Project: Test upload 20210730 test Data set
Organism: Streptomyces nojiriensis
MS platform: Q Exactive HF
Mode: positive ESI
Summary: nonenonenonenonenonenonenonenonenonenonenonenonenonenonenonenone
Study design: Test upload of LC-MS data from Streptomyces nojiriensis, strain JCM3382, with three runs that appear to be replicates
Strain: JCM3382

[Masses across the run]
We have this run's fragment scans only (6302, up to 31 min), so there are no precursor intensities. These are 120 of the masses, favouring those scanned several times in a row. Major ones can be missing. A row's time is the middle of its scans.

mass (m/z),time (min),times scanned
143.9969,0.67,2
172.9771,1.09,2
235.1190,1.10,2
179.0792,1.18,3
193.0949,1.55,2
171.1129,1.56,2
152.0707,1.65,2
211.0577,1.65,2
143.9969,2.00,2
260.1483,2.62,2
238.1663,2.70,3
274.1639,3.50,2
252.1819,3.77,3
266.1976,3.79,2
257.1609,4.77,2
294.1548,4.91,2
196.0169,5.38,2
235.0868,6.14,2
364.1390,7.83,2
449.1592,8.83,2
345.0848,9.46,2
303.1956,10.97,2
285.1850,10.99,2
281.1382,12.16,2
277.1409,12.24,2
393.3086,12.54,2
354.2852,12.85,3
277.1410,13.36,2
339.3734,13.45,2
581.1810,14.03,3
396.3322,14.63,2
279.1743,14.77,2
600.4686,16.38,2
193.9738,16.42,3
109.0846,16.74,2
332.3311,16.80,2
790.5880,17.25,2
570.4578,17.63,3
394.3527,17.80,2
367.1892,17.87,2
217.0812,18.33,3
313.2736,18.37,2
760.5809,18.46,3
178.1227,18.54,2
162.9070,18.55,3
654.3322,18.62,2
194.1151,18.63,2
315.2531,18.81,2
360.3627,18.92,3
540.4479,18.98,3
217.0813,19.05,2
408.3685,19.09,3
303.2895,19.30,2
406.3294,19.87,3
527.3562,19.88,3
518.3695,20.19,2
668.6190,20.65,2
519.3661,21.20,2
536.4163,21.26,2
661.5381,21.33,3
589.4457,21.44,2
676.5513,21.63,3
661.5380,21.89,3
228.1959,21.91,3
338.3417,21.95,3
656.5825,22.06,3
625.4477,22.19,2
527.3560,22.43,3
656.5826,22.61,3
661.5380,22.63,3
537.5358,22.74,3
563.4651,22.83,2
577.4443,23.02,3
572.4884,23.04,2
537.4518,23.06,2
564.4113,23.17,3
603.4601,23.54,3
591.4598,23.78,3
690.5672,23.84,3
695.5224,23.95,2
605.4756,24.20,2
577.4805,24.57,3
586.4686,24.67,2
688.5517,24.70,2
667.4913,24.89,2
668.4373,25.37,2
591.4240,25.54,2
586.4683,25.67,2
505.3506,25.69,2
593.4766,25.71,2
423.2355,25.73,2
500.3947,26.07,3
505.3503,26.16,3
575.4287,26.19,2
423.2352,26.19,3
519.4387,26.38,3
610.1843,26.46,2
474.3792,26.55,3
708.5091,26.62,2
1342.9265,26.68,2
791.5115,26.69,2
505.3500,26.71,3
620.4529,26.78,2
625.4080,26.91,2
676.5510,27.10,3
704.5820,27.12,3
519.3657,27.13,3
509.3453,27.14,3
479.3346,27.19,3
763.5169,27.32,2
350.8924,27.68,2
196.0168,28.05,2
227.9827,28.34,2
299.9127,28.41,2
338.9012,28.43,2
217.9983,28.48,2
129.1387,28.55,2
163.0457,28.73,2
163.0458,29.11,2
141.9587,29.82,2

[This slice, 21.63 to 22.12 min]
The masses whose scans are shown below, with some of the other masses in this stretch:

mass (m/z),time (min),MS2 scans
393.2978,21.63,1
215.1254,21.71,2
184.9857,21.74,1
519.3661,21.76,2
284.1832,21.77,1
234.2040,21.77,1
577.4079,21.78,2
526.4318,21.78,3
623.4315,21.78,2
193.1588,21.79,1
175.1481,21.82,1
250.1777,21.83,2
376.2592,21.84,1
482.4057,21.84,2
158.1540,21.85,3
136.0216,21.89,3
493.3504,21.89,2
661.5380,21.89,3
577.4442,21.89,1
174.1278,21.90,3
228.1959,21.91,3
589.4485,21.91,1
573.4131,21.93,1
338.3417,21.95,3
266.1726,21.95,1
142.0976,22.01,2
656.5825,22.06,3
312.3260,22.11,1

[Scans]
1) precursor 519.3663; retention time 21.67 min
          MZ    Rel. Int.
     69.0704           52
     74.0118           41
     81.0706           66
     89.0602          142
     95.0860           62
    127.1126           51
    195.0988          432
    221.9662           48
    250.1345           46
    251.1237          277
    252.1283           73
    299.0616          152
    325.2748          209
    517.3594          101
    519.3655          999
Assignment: Small ions: 95.0860 C7H11+, 89.0602 C4H9O2+, 69.0704 C5H9+.

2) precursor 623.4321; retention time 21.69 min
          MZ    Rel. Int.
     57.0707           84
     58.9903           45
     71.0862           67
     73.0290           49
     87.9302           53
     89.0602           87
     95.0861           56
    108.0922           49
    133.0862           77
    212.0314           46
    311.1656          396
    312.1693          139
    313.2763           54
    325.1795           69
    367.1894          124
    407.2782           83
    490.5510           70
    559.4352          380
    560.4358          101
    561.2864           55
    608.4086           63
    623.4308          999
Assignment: Small ions: 133.0862 C6H13O3+, 95.0861 C7H11+, 89.0602 C4H9O2+, 73.0290 C3H5O2+.

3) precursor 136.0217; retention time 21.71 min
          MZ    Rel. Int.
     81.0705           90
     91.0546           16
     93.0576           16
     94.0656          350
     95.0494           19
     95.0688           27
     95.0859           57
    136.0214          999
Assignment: Tentative composition C7H6NS+. The call may need more than this one scan.

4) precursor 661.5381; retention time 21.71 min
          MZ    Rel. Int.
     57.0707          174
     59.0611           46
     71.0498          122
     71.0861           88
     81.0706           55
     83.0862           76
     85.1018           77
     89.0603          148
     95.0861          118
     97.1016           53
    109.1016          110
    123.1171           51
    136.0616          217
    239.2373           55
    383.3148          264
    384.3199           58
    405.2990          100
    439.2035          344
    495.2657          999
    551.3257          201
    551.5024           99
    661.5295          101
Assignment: Composition C39H74NaO6+; not identified further. Much of the strong signal is not assigned to this ion.

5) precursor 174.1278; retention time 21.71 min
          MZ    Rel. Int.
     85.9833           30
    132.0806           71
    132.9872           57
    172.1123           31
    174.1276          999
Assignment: Likely formula C12H15N ([M+H]+, ion C12H16N+).

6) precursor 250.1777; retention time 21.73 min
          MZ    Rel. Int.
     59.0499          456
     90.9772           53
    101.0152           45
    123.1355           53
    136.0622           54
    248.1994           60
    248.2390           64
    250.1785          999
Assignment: Composition C13H25NNaO2+; not identified further. Another ion of the same compound would help confirm this. Estimated probability 0.98.
Peaks: m/z 59.0499 C3H7O+; m/z 250.1785 C13H25NNaO2+ precursor

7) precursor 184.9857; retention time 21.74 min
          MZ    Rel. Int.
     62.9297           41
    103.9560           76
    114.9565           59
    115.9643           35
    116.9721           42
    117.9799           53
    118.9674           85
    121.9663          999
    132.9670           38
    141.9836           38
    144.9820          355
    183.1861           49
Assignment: Likely inorganic or metal-containing ion. Estimated probability 0.80.

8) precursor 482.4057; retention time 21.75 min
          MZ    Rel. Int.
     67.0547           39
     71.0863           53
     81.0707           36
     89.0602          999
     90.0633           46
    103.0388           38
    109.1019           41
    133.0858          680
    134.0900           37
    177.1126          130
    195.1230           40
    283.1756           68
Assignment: Likely formula C25H52O7 ([M+NH4]+, ion C25H56NO7+). Estimated probability 0.92. Likely class: Organooxygen compounds.
Candidates for C25H52O7 [M+NH4]+, with the chance of each: CCCCCCCCCCCCCOCCOCCOCCOCCOCCOCCO (21%); CCCCCCCCCCCC(C)OCCOCCOCCOCCOCCOCCO (in silico) (12%); CC(C)CCCCCCCCCCOCCOCCOCCOCCOCCOCCO (3%); other (64%)
Peaks: m/z 71.0863 C5H11+; m/z 109.1019 C8H13+; m/z 195.1230 C8H19O5+; m/z 283.1756 C12H27O7+

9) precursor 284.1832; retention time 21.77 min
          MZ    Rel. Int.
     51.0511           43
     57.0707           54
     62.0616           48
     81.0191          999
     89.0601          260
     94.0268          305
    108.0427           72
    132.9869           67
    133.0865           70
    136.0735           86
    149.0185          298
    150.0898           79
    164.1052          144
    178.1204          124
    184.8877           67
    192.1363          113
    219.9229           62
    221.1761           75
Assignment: Small ions: 133.0865 C6H13O3+, 89.0601 C4H9O2+. Formula candidates: C13H27NNaO4+ 0.11.

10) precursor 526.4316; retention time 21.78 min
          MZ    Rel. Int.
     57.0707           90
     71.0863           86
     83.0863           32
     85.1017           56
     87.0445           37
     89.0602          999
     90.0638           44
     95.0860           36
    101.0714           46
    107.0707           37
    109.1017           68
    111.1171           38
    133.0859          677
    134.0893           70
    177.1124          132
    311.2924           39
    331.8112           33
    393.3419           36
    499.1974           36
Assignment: [M+NH4]+ of C27H56O8; a weak lead is CCCCCCCCCCCCCOCCOCCOCCOCCOCCOCCOCCO or something close to it. Estimated probability 0.52. Likely class: Organooxygen compounds.
Candidates for C27H56O8 [M+NH4]+, with the chance of each: CCCCCCCCCCCCCOCCOCCOCCOCCOCCOCCOCCO (39%); CC(C)CCCCCCCCCCOCCOCCOCCOCCOCCOCCOCCO (4%); other (57%)
Peaks: m/z 57.0707 C4H9+; m/z 71.0863 C5H11+; m/z 85.1017 C6H13+; m/z 109.1017 C8H13+

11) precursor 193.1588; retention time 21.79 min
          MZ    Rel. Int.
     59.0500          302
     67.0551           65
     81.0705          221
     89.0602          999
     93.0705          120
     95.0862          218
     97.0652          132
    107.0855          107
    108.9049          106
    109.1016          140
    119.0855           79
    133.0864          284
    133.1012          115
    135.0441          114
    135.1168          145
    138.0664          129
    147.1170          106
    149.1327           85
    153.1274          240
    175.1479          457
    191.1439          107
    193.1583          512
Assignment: Tentative composition C13H21O+. The call may need more than this one scan. Estimated probability 0.77.
Peaks: m/z 59.0500 C3H7O+; m/z 67.0551 C5H7+; m/z 81.0705 C6H9+; m/z 93.0705 C7H9+; m/z 95.0862 C7H11+ (loss of C6H10O); m/z 97.0652 C6H9O+ (loss of C7H12); m/z 107.0855 C8H11+ (loss of C5H10O); m/z 109.1016 C8H13+ (loss of C5H8O); m/z 119.0855 C9H11+ (loss of C4H10O); m/z 133.1012 C10H13+ (loss of C3H8O); m/z 135.1168 C10H15+ (loss of C3H6O); m/z 147.1170 C11H15+ (loss of C2H6O); m/z 149.1327 C11H17+ (loss of C2H4O); m/z 153.1274 C10H17O+ (loss of C3H4); m/z 175.1479 C13H19+ (loss of H2O); m/z 193.1583 C13H21O+ precursor

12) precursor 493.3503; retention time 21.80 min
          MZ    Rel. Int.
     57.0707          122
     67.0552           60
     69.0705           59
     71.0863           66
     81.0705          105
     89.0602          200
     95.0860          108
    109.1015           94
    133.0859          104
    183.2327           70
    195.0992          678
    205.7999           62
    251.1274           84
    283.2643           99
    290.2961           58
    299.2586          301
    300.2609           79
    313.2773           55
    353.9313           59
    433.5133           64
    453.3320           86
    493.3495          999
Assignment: Tentative composition C27H50NaO6+.
Peaks: m/z 57.0707 C4H9+; m/z 67.0552 C5H7+; m/z 69.0705 C5H9+; m/z 71.0863 C5H11+; m/z 81.0705 C6H9+; m/z 95.0860 C7H11+; m/z 109.1015 C8H13+; m/z 195.0992 C9H16NaO3+; m/z 251.1274 C14H19O4+; m/z 283.2643 C18H35O2+; m/z 299.2586 C18H35O3+; m/z 493.3495 C27H50NaO6+ precursor

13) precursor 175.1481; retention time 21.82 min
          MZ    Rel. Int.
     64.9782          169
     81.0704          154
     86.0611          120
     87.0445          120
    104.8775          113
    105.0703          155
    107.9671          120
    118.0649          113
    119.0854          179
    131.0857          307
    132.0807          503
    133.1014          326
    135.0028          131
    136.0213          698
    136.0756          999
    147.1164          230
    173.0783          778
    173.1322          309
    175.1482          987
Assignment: Tentative composition C13H19+. The call may need more than this one scan.

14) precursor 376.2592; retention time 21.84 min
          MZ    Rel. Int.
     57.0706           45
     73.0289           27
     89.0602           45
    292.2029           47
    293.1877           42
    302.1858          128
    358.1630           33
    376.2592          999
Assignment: Tentative composition C21H34N3O3+.

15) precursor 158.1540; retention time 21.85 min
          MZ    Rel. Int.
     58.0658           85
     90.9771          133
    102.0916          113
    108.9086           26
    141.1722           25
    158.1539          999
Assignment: Likely formula C9H19NO ([M+H]+, ion C9H20NO+). Estimated probability 0.92.
Peaks: m/z 58.0658 C3H8N+; m/z 102.0916 C5H12NO+ (loss of C4H8); m/z 158.1539 C9H20NO+ precursor

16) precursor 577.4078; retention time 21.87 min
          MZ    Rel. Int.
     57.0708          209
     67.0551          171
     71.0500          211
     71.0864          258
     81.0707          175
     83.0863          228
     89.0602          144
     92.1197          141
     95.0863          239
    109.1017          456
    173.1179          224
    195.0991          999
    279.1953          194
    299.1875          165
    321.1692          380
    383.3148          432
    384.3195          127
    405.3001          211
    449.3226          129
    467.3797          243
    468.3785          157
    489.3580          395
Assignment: Tentative composition C32H58NaO7+.
Peaks: m/z 57.0708 C4H9+; m/z 67.0551 C5H7+; m/z 71.0500 C4H7O+; m/z 71.0864 C5H11+; m/z 81.0707 C6H9+; m/z 83.0863 C6H11+; m/z 95.0863 C7H11+; m/z 109.1017 C8H13+; m/z 173.1179 C9H17O3+; m/z 195.0991 C9H16NaO3+; m/z 279.1953 C17H27O3+; m/z 383.3148 C21H44NaO4+; m/z 405.3001 C25H41O4+; m/z 489.3580 C30H49O5+

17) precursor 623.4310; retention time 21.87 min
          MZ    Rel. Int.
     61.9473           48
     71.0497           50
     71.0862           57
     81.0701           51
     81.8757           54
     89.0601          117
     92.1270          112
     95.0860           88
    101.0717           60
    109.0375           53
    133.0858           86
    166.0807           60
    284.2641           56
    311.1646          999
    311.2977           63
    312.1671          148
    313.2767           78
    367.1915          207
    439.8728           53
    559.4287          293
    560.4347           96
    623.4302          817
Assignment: Small ions: 133.0858 C6H13O3+, 95.0860 C7H11+, 89.0601 C4H9O2+, 81.0701 C6H9+, 71.0862 C5H11+.

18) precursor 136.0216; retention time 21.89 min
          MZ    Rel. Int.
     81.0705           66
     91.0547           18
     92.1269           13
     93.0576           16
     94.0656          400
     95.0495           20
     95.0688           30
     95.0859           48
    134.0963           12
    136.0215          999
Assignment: Tentative composition C7H6NS+. The call may need more than this one scan.

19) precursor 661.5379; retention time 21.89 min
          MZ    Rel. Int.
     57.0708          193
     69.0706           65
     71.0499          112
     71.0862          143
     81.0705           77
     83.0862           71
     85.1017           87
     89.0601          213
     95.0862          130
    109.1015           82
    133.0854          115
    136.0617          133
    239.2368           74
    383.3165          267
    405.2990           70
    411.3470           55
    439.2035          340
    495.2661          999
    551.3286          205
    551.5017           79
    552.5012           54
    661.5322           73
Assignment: Composition C39H74NaO6+; not identified further. Much of the strong signal is not assigned to this ion.

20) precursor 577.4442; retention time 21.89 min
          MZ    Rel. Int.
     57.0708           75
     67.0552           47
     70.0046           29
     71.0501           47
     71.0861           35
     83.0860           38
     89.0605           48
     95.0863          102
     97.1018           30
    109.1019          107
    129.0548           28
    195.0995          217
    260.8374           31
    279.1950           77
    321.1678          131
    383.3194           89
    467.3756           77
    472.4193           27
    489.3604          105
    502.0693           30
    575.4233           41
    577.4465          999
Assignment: Tentative composition C33H62NaO6+.
Peaks: m/z 57.0708 C4H9+; m/z 67.0552 C5H7+; m/z 71.0501 C4H7O+; m/z 71.0861 C5H11+; m/z 83.0860 C6H11+; m/z 95.0863 C7H11+; m/z 97.1018 C7H13+; m/z 109.1019 C8H13+; m/z 129.0548 C6H9O3+; m/z 195.0995 C9H16NaO3+; m/z 321.1678 C16H26NaO5+; m/z 577.4465 C33H62NaO6+ precursor

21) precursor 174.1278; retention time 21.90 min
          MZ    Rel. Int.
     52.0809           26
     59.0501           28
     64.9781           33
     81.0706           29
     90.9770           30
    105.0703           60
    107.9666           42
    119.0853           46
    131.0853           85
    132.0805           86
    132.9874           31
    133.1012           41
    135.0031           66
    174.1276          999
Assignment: Tentative composition C12H16N+. Estimated probability 0.89.
Peaks: m/z 81.0706 C6H9+ (loss of C6H7N); m/z 105.0703 C8H9+ (loss of C4H7N); m/z 119.0853 C9H11+ (loss of C3H5N); m/z 131.0853 C10H11+ (loss of C2H5N); m/z 132.0805 C9H10N+ (loss of C3H6); m/z 133.1012 C10H13+ (loss of C2H3N); m/z 174.1276 C12H16N+ precursor

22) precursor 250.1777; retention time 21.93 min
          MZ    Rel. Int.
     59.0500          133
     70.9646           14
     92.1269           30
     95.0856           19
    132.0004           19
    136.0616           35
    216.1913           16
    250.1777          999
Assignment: [M+Na]+ of C13H25NO2; a weak lead is 13-aminotridec-8-enoic acid, NCCCCC=CCCCCCCC(=O)O or something close to it. Estimated probability 0.62. Likely class: Fatty Acyls. Another ion of the same compound would help confirm this.
Peaks: m/z 59.0500 C3H7O+; m/z 95.0856 C7H11+; m/z 250.1777 C13H25NNaO2+ precursor

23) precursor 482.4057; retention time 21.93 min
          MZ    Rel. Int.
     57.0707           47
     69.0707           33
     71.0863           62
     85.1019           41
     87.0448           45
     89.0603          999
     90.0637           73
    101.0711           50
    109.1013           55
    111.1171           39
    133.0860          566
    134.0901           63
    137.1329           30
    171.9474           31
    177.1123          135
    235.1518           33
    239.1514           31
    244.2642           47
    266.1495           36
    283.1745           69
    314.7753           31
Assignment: Likely formula C25H52O7 ([M+NH4]+, ion C25H56NO7+). Estimated probability 0.95.
Peaks: m/z 57.0707 C4H9+; m/z 71.0863 C5H11+; m/z 85.1019 C6H13+; m/z 87.0448 C4H7O2+; m/z 109.1013 C8H13+; m/z 244.2642 C15H34NO+

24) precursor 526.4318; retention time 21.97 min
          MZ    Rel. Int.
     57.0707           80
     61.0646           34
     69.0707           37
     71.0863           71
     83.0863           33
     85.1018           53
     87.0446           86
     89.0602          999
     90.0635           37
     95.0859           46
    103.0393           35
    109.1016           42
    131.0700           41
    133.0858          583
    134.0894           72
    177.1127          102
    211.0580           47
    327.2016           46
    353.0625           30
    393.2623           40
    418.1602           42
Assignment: Likely formula C27H56O8 ([M+NH4]+, ion C27H60NO8+). Estimated probability 0.94.
Candidates for C27H56O8 [M+NH4]+, with the chance of each: CCCCCCCCCCCCCOCCOCCOCCOCCOCCOCCOCCO (19%); CCCCCCCCCCCC(C)OCCOCCOCCOCCOCCOCCOCCO (in silico) (10%); other (71%)
Peaks: m/z 57.0707 C4H9+; m/z 71.0863 C5H11+; m/z 85.1018 C6H13+; m/z 87.0446 C4H7O2+; m/z 95.0859 C7H11+; m/z 109.1016 C8H13+; m/z 131.0700 C6H11O3+; m/z 327.2016 C14H31O8+

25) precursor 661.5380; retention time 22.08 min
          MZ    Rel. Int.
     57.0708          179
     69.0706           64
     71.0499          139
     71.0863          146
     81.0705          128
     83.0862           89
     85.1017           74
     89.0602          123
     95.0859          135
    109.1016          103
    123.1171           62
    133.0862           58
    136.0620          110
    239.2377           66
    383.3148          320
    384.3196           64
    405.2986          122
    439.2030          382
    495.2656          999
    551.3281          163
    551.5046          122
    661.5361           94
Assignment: Composition C39H74NaO6+; not identified further. Much of the strong signal is not assigned to this ion.

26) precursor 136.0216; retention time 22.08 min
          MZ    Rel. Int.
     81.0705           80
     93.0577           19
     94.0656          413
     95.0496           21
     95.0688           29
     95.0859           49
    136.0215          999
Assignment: Tentative composition C7H6NS+. The call may need more than this one scan.

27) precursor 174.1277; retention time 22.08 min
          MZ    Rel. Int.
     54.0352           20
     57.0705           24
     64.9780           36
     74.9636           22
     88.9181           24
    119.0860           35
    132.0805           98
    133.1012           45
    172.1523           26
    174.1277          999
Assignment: Composition C12H16N+; not identified further. Estimated probability 0.99.
Peaks: m/z 57.0705 C4H9+; m/z 119.0860 C9H11+ (loss of C3H5N); m/z 132.0805 C9H10N+ (loss of C3H6); m/z 133.1012 C10H13+ (loss of C2H3N); m/z 174.1277 C12H16N+ precursor

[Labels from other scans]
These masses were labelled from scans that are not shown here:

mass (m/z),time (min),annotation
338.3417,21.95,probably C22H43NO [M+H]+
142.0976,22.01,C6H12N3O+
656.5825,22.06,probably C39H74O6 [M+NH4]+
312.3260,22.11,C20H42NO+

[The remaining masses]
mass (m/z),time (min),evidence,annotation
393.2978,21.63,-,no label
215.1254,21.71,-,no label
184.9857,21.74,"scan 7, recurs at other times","probably an inorganic or metal-containing ion (perhaps background, or a peak's tail)"
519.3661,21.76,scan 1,no label
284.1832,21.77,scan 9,no label
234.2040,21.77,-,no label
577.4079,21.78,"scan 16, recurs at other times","tentatively C32H58NaO7+ (perhaps background, or a peak's tail)"
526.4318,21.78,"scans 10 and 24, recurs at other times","tentatively CCCCCCCCCCCCCOCCOCCOCCOCCOCCOCCOCCO or an isomer, C27H56O8 [M+NH4]+, usually a lab contaminant (perhaps background, or a peak's tail)"
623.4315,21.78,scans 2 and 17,no label
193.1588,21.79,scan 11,tentatively C13H21O+
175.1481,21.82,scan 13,tentatively C13H19+
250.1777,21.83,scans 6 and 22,"tentatively 13-aminotridec-8-enoic acid or an isomer, C13H25NO2 [M+Na]+"
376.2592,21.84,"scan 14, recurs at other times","tentatively C21H34N3O3+ (perhaps background, or a peak's tail)"
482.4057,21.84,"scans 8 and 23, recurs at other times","probably C25H52O7 [M+NH4]+ (perhaps background, or a peak's tail)"
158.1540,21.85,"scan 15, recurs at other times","probably C9H19NO [M+H]+ (perhaps background, or a peak's tail)"
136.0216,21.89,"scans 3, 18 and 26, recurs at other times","tentatively C7H6NS+ (perhaps background, or a peak's tail)"
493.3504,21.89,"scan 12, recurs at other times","tentatively C27H50NaO6+ (perhaps background, or a peak's tail)"
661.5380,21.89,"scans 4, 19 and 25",probably C39H74NaO6+ (the spectrum may be mixed)
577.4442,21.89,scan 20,tentatively C33H62NaO6+
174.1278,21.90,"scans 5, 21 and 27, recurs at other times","probably C12H15N [M+H]+ (perhaps background, or a peak's tail)"
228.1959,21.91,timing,probably [M+H]+ of the molecule that gives 250.1777 (tentatively 13-aminotridec-8-enoic acid or an isomer)
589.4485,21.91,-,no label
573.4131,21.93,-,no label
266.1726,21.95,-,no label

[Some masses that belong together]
- At 21.83 min, 2 masses probably come from one molecule, tentatively 13-aminotridec-8-enoic acid or an isomer (C13H25NO2): 250.1777 [M+Na]+ and 228.1959 [M+H]+.